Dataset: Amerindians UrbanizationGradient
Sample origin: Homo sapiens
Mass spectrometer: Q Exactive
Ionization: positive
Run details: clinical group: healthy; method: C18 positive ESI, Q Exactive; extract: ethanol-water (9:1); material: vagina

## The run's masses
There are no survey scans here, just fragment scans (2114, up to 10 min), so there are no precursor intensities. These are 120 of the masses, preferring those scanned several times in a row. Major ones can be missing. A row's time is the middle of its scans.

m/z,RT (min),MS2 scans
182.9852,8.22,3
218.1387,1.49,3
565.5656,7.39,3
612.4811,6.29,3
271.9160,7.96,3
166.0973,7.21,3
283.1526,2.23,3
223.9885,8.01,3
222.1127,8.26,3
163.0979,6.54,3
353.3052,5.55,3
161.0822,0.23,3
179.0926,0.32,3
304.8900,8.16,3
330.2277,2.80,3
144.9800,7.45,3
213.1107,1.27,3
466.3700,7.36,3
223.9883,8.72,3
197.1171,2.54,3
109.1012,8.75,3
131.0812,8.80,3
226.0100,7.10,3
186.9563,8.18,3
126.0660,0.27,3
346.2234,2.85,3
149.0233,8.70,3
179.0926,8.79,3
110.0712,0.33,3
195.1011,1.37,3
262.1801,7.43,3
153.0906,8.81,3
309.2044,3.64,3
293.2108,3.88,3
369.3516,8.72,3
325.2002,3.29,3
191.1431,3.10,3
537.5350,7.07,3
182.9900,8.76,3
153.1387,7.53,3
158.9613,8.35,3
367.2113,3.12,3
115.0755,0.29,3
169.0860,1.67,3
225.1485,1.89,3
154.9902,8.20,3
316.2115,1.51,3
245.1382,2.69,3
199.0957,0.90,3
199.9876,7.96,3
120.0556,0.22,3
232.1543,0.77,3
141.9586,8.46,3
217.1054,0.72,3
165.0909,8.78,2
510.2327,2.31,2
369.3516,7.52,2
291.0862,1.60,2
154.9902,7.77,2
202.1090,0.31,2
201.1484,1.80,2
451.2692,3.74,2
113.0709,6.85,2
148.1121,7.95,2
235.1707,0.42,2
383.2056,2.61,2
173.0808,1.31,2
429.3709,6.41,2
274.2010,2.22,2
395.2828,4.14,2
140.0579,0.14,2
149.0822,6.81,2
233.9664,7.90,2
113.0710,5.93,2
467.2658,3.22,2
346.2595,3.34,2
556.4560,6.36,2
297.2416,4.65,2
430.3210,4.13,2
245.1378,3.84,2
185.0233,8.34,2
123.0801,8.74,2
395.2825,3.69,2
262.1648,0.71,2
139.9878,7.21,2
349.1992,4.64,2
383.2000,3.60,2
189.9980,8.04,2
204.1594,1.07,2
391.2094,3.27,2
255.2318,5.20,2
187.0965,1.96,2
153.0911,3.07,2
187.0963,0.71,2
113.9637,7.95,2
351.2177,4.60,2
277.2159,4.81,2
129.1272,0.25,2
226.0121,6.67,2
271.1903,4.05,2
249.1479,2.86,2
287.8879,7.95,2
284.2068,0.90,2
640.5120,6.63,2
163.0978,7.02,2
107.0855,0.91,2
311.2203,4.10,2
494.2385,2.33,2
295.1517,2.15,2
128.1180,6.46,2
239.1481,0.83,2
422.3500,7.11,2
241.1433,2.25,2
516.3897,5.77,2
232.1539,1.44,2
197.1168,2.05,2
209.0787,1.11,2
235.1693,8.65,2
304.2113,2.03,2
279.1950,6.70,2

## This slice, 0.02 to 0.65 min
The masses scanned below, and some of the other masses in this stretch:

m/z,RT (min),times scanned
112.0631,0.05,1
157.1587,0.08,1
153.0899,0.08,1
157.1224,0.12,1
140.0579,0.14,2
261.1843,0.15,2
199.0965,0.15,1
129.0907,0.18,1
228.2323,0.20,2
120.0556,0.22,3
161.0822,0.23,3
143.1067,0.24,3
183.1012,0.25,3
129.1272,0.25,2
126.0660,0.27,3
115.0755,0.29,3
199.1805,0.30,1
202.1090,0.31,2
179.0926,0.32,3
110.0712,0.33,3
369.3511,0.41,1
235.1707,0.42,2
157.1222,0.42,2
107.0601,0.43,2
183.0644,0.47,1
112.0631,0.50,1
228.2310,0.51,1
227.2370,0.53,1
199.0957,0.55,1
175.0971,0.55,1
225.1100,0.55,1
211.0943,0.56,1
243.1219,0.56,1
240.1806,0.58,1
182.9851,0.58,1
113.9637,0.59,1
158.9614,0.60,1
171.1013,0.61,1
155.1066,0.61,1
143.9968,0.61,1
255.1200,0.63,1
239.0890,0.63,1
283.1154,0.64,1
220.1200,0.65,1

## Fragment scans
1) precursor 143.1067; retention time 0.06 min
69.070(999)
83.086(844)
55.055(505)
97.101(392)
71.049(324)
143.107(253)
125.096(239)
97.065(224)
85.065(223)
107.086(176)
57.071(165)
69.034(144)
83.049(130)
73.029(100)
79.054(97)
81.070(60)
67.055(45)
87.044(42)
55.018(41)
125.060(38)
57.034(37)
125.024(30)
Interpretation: Ion C8H15O2+, likely [M+H]+ of C8H14O2; structure open. (p = 0.81).
Annotated peaks:
- 55.018 C3H3O+ (C5H12O lost)
- 55.055 C4H7+ (C4H8O2 lost)
- 57.071 C4H9+ (C4H6O2 lost)
- 67.055 C5H7+ (C3H8O2 lost)
- 69.034 C4H5O+ (C4H10O lost)
- 69.070 C5H9+ (C3H6O2 lost)
- 71.049 C4H7O+ (C4H8O lost)
- 73.029 C3H5O2+ (C5H10 lost)
- 79.054 C6H7+
- 81.070 C6H9+ (C2H6O2 lost)
- 83.049 C5H7O+ (C3H8O lost)
- 83.086 C6H11+ (C2H4O2 lost)
- 85.065 C5H9O+ (C3H6O lost)
- 87.044 C4H7O2+ (C4H8 lost)
- 97.065 C6H9O+ (C2H6O lost)
- 97.101 C7H13+ (CH2O2 lost)
- 107.086 C8H11+ (2 H2O lost)
- 143.107 C8H15O2+ precursor
Structure candidates for C8H14O2 [M+H]+, most likely first:
- 10% CCCC1CCCC(=O)O1
- 90% none of these

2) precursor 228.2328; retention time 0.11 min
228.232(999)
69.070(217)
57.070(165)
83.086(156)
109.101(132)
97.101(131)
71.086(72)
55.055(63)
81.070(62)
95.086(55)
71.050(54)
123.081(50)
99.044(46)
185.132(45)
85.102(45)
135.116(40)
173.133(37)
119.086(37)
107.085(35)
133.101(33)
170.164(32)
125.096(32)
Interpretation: The ion is C14H30NO+. (p = 0.95).
Annotated peaks:
- 55.055 C4H7+ (C10H23NO lost)
- 57.070 C4H9+ (C10H21NO lost)
- 69.070 C5H9+ (C9H21NO lost)
- 71.050 C4H7O+ (C10H23N lost)
- 71.086 C5H11+ (C9H19NO lost)
- 81.070 C6H9+
- 83.086 C6H11+ (C8H19NO lost)
- 85.102 C6H13+ (C8H17NO lost)
- 95.086 C7H11+
- 97.101 C7H13+ (C7H17NO lost)
- 107.085 C8H11+
- 109.101 C8H13+
- 228.232 C14H30NO+ precursor

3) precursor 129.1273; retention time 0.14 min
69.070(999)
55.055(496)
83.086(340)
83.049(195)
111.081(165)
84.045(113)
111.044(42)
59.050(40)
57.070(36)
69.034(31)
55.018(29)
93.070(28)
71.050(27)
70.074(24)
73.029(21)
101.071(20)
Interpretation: Ion C8H17O+, likely [M+H]+ of C8H16O; structure open. (p = 0.94).
Annotated peaks:
- 55.055 C4H7+ (C4H10O lost)
- 59.050 C3H7O+ (C5H10 lost)
- 69.070 C5H9+ (C3H8O lost)
- 83.086 C6H11+ (C2H6O lost)
Structure candidates for C8H16O [M+H]+, most likely first:
- 10% 1-Octen-3-ol, C=CC(O)CCCCC
- 3% 3,4-dimethylhexanal, CCC(C)C(C)CC=O
- 87% none of these

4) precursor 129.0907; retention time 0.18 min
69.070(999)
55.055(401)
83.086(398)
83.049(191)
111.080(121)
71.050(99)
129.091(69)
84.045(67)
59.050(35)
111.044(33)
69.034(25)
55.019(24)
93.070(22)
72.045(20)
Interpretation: Ion C7H13O2+, likely [M+H]+ of C7H12O2; structure open. (p = 0.89).
Annotated peaks:
- 55.055 C4H7+ (C3H6O2 lost)
- 69.070 C5H9+ (C2H4O2 lost)
- 71.050 C4H7O+ (C3H6O lost)
- 83.049 C5H7O+ (C2H6O lost)
- 83.086 C6H11+ (CH2O2 lost)
- 111.080 C7H11O+ (H2O lost)
- 129.091 C7H13O2+ precursor

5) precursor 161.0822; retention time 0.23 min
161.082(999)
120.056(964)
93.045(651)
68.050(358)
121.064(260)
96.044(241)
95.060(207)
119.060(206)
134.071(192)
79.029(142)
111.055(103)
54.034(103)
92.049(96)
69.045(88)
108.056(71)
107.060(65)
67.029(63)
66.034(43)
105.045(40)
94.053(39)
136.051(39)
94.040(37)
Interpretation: The ion is C8H9N4+. (p = 1.00).
Annotated peaks:
- 54.034 C3H4N+ (C5H5N3 lost)
- 66.034 C4H4N+ (C4H5N3 lost)
- 67.029 C3H3N2+ (C5H6N2 lost)
- 68.050 C4H6N+ (C4H3N3 lost)
- 69.045 C3H5N2+ (C5H4N2 lost)
- 79.029 C4H3N2+ (C4H6N2 lost)
- 92.049 C6H6N+ (C2H3N3 lost)
- 93.045 C5H5N2+ (C3H4N2 lost)
- 95.060 C5H7N2+ (C3H2N2 lost)
- 105.045 C6H5N2+ (C2H4N2 lost)
- 107.060 C6H7N2+ (C2H2N2 lost)
- 108.056 C5H6N3+ (C3H3N lost)
- 119.060 C7H7N2+ (CH2N2 lost)
- 120.056 C6H6N3+ (C2H3N lost)
- 121.064 C6H7N3+•
- 134.071 C7H8N3+ (HCN lost)
- 161.082 C8H9N4+ precursor

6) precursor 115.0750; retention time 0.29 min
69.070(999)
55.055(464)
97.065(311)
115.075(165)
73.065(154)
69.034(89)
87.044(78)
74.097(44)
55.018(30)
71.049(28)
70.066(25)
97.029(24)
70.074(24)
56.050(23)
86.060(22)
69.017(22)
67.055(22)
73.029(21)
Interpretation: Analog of Mevalolactone (CC1(O)CCOC(=O)C1); mass difference -15.9949, -O. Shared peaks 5, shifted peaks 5. Formula C6H10O2, [M+H]+. Suggests one oxygen fewer (a deoxy form).
Annotated peaks:
- 55.055 C4H7+ (C2H4O2 lost)
- 67.055 C5H7+ (CH4O2 lost)
- 69.034 C4H5O+ (C2H6O lost)
- 69.070 C5H9+ (CH2O2 lost)
- 71.049 C4H7O+ (C2H4O lost)
- 73.065 C4H9O+ (C2H2O lost)
- 87.044 C4H7O2+ (C2H4 lost)
- 97.065 C6H9O+ (H2O lost)
- 115.075 C6H11O2+ precursor

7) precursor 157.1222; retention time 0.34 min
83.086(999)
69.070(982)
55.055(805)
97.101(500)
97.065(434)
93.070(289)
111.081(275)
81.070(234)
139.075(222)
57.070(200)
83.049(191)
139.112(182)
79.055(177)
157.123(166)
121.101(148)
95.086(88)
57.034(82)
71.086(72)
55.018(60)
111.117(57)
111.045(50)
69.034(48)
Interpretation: Ion C9H17O2+, likely [M+H]+ of C9H16O2; structure open. (p = 0.97).
Annotated peaks:
- 55.018 C3H3O+ (C6H14O lost)
- 55.055 C4H7+ (C5H10O2 lost)
- 57.034 C3H5O+ (C6H12O lost)
- 57.070 C4H9+ (C5H8O2 lost)
- 69.034 C4H5O+ (C5H12O lost)
- 69.070 C5H9+ (C4H8O2 lost)
- 71.086 C5H11+ (C4H6O2 lost)
- 79.055 C6H7+
- 81.070 C6H9+ (C3H8O2 lost)
- 83.049 C5H7O+ (C4H10O lost)
- 83.086 C6H11+ (C3H6O2 lost)
- 93.070 C7H9+
- 95.086 C7H11+ (C2H6O2 lost)
- 97.065 C6H9O+ (C3H8O lost)
- 97.101 C7H13+ (C2H4O2 lost)
- 111.081 C7H11O+ (C2H6O lost)
- 111.117 C8H15+ (CH2O2 lost)
- 139.112 C9H15O+ (H2O lost)
- 157.123 C9H17O2+ precursor
Structure candidates for C9H16O2 [M+H]+, most likely first:
- 7% Hept-trans-2-en-1-yl acetate, CCCCC=CCOC(C)=O
- 6% hex-2-en-1-yl propanoate, CCCC=CCOC(=O)CC
- 4% Delta-nonalactone, CCCCC1CCCC(=O)O1
- 3% Allyl hexanoate, C=CCOC(=O)CCCCC
- 80% none of these

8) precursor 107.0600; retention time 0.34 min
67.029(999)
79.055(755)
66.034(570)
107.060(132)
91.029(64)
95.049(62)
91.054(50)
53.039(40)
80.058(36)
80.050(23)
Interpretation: The ion is C6H7N2+. (p = 1.00).
Annotated peaks:
- 66.034 C4H4N+ (C2H3N lost)
- 67.029 C3H3N2+ (C3H4 lost)
- 91.029 C5H3N2+ (CH4 lost)
- 107.060 C6H7N2+ precursor

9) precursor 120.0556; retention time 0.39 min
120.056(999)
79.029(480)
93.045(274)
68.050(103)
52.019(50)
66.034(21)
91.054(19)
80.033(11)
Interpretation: The ion is C6H6N3+. (p = 1.00).
Annotated peaks:
- 52.019 C3H2N+ (C3H4N2 lost)
- 66.034 C4H4N+ (C2H2N2 lost)
- 79.029 C4H3N2+ (C2H3N lost)
- 93.045 C5H5N2+ (HCN lost)
- 120.056 C6H6N3+ precursor

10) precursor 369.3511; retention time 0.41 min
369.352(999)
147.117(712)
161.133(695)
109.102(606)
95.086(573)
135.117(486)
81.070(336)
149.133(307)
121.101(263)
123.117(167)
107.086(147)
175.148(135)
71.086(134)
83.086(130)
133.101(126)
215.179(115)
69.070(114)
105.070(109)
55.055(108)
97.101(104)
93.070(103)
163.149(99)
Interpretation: The ion is C27H45+. (p = 1.00).
Annotated peaks:
- 55.055 C4H7+
- 69.070 C5H9+
- 71.086 C5H11+
- 81.070 C6H9+
- 83.086 C6H11+
- 93.070 C7H9+
- 95.086 C7H11+
- 97.101 C7H13+
- 105.070 C8H9+
- 107.086 C8H11+
- 109.102 C8H13+
- 123.117 C9H15+
- 135.117 C10H15+
- 147.117 C11H15+
- 149.133 C11H17+
- 161.133 C12H17+
- 163.149 C12H19+
- 175.148 C13H19+ (C14H26 lost)
- 215.179 C16H23+ (C11H22 lost)
- 369.352 C27H45+ precursor

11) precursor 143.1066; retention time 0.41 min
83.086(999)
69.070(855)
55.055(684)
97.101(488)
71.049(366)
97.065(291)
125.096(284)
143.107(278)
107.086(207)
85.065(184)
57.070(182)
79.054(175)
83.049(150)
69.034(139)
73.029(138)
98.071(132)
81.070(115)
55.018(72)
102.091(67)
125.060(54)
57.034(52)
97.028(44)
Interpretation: Ion C8H15O2+, likely [M+H]+ of C8H14O2; structure open. (p = 0.81).
Annotated peaks:
- 55.018 C3H3O+ (C5H12O lost)
- 55.055 C4H7+ (C4H8O2 lost)
- 57.034 C3H5O+ (C5H10O lost)
- 57.070 C4H9+ (C4H6O2 lost)
- 69.034 C4H5O+ (C4H10O lost)
- 69.070 C5H9+ (C3H6O2 lost)
- 71.049 C4H7O+ (C4H8O lost)
- 73.029 C3H5O2+ (C5H10 lost)
- 79.054 C6H7+
- 81.070 C6H9+ (C2H6O2 lost)
- 83.049 C5H7O+ (C3H8O lost)
- 83.086 C6H11+ (C2H4O2 lost)
- 85.065 C5H9O+ (C3H6O lost)
- 97.065 C6H9O+ (C2H6O lost)
- 97.101 C7H13+ (CH2O2 lost)
- 107.086 C8H11+ (2 H2O lost)
- 143.107 C8H15O2+ precursor
Structure candidates for C8H14O2 [M+H]+, most likely first:
- 10% CCCC1CCCC(=O)O1
- 90% none of these

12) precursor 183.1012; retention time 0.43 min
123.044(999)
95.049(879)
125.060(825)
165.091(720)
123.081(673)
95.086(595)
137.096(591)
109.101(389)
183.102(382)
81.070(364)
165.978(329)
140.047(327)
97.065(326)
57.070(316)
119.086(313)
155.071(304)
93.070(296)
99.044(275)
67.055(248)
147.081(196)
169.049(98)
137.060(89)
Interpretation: The ion is C10H15O3+. (p = 1.00).
Annotated peaks:
- 57.070 C4H9+ (C6H6O3 lost)
- 67.055 C5H7+ (C5H8O3 lost)
- 81.070 C6H9+ (C4H6O3 lost)
- 93.070 C7H9+ (C3H6O3 lost)
- 95.049 C6H7O+ (C4H8O2 lost)
- 95.086 C7H11+ (C3H4O3 lost)
- 97.065 C6H9O+ (C4H6O2 lost)
- 99.044 C5H7O2+ (C5H8O lost)
- 109.101 C8H13+ (C2H2O3 lost)
- 119.086 C9H11+ (CH2O2 + H2O lost)
- 123.044 C7H7O2+ (C3H8O lost)
- 125.060 C7H9O2+ (C3H6O lost)
- 137.060 C8H9O2+ (C2H6O lost)
- 137.096 C9H13O+ (CH2O2 lost)
- 140.047 C7H8O3+•
- 147.081 C10H11O+ (2 H2O lost)
- 155.071 C8H11O3+ (C2H4 lost)
- 165.091 C10H13O2+ (H2O lost)
- 183.102 C10H15O3+ precursor

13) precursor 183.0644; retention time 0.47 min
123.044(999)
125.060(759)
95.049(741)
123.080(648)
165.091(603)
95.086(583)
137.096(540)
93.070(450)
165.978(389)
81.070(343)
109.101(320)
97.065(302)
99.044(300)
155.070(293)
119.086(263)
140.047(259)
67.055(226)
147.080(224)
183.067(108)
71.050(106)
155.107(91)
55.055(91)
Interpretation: Ion C9H11O4+, likely [M+H]+ of C9H10O4; structure open. (p = 0.97).
Annotated peaks:
- 55.055 C4H7+ (C5H4O4 lost)
- 67.055 C5H7+ (C4H4O4 lost)
- 71.050 C4H7O+ (C5H4O3 lost)
- 81.070 C6H9+ (C3H2O4 lost)
- 93.070 C7H9+ (C2H2O4 lost)
- 95.049 C6H7O+ (C3H4O3 lost)
- 95.086 C7H11+ (C2O4 lost)
- 97.065 C6H9O+ (C3H2O3 lost)
- 99.044 C5H7O2+ (C4H4O2 lost)
- 123.044 C7H7O2+ (C2H4O2 lost)
- 125.060 C7H9O2+ (C2H2O2 lost)
- 140.047 C7H8O3+•
- 155.070 C8H11O3+ (CO lost)
- 183.067 C9H11O4+ precursor

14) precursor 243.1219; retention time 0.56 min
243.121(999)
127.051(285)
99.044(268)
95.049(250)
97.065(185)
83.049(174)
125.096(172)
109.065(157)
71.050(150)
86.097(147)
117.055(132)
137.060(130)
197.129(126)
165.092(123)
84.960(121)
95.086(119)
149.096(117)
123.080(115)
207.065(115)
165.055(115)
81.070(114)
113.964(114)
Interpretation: Losses from the precursor: C6H10O4 to 97.065, C6H10O5 to 81.070. Low-mass fragments fit 117.055 C5H9O3+, 109.065 C7H9O+, 99.044 C5H7O2+, 97.065 C6H9O+, 95.086 C7H11+, 86.097 C5H12N+, 83.049 C5H7O+, 81.070 C6H9+, 71.050 C4H7O+. Possible markers: 86.097 (leucine or isoleucine immonium).

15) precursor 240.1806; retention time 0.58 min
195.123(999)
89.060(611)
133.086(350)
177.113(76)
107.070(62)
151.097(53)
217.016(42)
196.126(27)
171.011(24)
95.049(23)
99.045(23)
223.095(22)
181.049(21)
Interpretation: Likely 3,6,9,12-Tetraoxatetradecan-1-ol, CCOCCOCCOCCOCCO (C10H22O5, [M+NH4]+). (p = 0.72).
Annotated peaks:
- 89.060 C4H9O2+
- 107.070 C4H11O3+ (C6H15NO2 lost)
- 151.097 C6H15O4+ (C4H11NO lost)
- 177.113 C8H17O4+
- 195.123 C8H19O5+ (C2H7N lost)
Structure candidates for C10H22O5 [M+NH4]+, most likely first:
- 72% 3,6,9,12-Tetraoxatetradecan-1-ol, CCOCCOCCOCCOCCO
- 28% none of these

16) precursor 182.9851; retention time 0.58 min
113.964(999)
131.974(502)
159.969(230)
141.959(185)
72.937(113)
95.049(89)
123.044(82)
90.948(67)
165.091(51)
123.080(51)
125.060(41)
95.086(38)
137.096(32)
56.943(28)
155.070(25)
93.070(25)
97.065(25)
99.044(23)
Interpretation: Probably not a sample metabolite as such: iron adduct ion, FeC5H7N2O2+. This scan alone may not settle the call. (p = 0.92)

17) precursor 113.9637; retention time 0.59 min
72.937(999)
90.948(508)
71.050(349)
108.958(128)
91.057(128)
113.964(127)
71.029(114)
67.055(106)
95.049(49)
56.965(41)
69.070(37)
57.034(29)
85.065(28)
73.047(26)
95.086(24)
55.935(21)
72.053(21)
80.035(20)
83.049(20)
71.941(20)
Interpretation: Probably not a sample metabolite as such: iron adduct ion, FeC2H4NO+. (p = 0.97)

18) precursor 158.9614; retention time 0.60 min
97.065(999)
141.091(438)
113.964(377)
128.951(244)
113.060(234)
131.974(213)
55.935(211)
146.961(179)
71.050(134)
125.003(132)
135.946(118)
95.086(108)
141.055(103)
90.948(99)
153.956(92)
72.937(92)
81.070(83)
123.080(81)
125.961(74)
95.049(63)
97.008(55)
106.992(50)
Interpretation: Likely salt cluster ion. (p = 0.80)

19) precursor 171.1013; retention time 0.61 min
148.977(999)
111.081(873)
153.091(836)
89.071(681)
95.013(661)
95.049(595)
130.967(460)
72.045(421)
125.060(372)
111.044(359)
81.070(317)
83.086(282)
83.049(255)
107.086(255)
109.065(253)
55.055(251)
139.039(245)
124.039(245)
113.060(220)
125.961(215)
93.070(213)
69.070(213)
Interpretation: Ion C9H15O3+, likely [M+H]+ of C9H14O3; structure open. (p = 0.97).
Annotated peaks:
- 55.055 C4H7+ (C5H8O3 lost)
- 69.070 C5H9+ (C4H6O3 lost)
- 81.070 C6H9+ (C3H6O3 lost)
- 83.049 C5H7O+ (C4H8O2 lost)
- 83.086 C6H11+ (C3H4O3 lost)
- 93.070 C7H9+ (C2H6O3 lost)
- 95.049 C6H7O+ (C3H8O2 lost)
- 107.086 C8H11+ (CH2O2 + H2O lost)
- 109.065 C7H9O+ (C2H6O2 lost)
- 111.044 C6H7O2+ (C3H8O lost)
- 111.081 C7H11O+ (C2H4O2 lost)
- 113.060 C6H9O2+ (C3H6O lost)
- 125.060 C7H9O2+ (C2H6O lost)
- 153.091 C9H13O2+ (H2O lost)

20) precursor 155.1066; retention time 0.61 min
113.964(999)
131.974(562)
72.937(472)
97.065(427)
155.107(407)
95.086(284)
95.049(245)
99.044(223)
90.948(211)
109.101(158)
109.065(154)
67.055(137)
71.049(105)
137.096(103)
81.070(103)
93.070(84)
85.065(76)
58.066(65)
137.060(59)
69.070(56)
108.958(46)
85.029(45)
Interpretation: Ion C9H15O2+, likely [M+H]+ of C9H14O2; structure open.

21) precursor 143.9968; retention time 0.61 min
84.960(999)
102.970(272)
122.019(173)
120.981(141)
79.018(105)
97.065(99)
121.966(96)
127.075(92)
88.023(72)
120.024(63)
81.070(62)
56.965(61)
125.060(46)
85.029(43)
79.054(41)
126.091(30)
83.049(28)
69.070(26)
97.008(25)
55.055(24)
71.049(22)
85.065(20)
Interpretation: Likely inorganic or metal-containing ion. (p = 0.80)

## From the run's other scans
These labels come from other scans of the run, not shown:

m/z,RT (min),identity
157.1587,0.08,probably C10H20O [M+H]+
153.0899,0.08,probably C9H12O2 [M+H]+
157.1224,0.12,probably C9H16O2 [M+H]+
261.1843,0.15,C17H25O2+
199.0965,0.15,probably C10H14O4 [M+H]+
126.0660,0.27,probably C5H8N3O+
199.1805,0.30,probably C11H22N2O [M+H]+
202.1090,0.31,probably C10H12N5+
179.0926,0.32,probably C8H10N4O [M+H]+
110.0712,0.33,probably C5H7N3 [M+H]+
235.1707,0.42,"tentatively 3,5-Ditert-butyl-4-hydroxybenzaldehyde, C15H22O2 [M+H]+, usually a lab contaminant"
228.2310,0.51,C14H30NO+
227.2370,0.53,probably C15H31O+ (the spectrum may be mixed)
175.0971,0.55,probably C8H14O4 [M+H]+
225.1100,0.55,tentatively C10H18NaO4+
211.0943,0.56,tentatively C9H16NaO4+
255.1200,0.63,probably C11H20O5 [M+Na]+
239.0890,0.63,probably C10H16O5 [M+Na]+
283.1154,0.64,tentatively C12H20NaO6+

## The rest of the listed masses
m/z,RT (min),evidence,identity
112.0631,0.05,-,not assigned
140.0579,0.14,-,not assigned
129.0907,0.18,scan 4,probably C7H12O2 [M+H]+
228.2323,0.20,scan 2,C14H30NO+
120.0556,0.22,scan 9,C6H6N3+
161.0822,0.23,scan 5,C8H9N4+
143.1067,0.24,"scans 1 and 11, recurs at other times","probably C8H14O2 [M+H]+ (perhaps background, or a peak's tail)"
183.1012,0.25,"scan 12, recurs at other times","C10H15O3+ (perhaps background, or a peak's tail)"
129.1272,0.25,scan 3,probably C8H16O [M+H]+
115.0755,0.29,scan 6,probably C6H10O2 [M+H]+
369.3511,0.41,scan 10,C27H45+
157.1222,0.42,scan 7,probably C9H16O2 [M+H]+
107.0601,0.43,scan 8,C6H7N2+
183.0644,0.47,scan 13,probably C9H10O4 [M+H]+
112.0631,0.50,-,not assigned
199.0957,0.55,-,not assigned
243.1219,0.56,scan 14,not assigned
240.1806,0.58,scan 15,"likely 3,6,9,12-Tetraoxatetradecan-1-ol, C10H22O5 [M+NH4]+, usually a lab contaminant"
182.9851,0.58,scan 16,probably an iron adduct ion
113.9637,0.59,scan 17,probably an iron adduct ion
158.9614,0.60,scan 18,probably a salt cluster ion
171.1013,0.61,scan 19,probably C9H14O3 [M+H]+
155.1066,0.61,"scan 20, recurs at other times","probably C9H14O2 [M+H]+ (perhaps background, or a peak's tail)"
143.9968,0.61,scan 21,probably an inorganic or metal-containing ion
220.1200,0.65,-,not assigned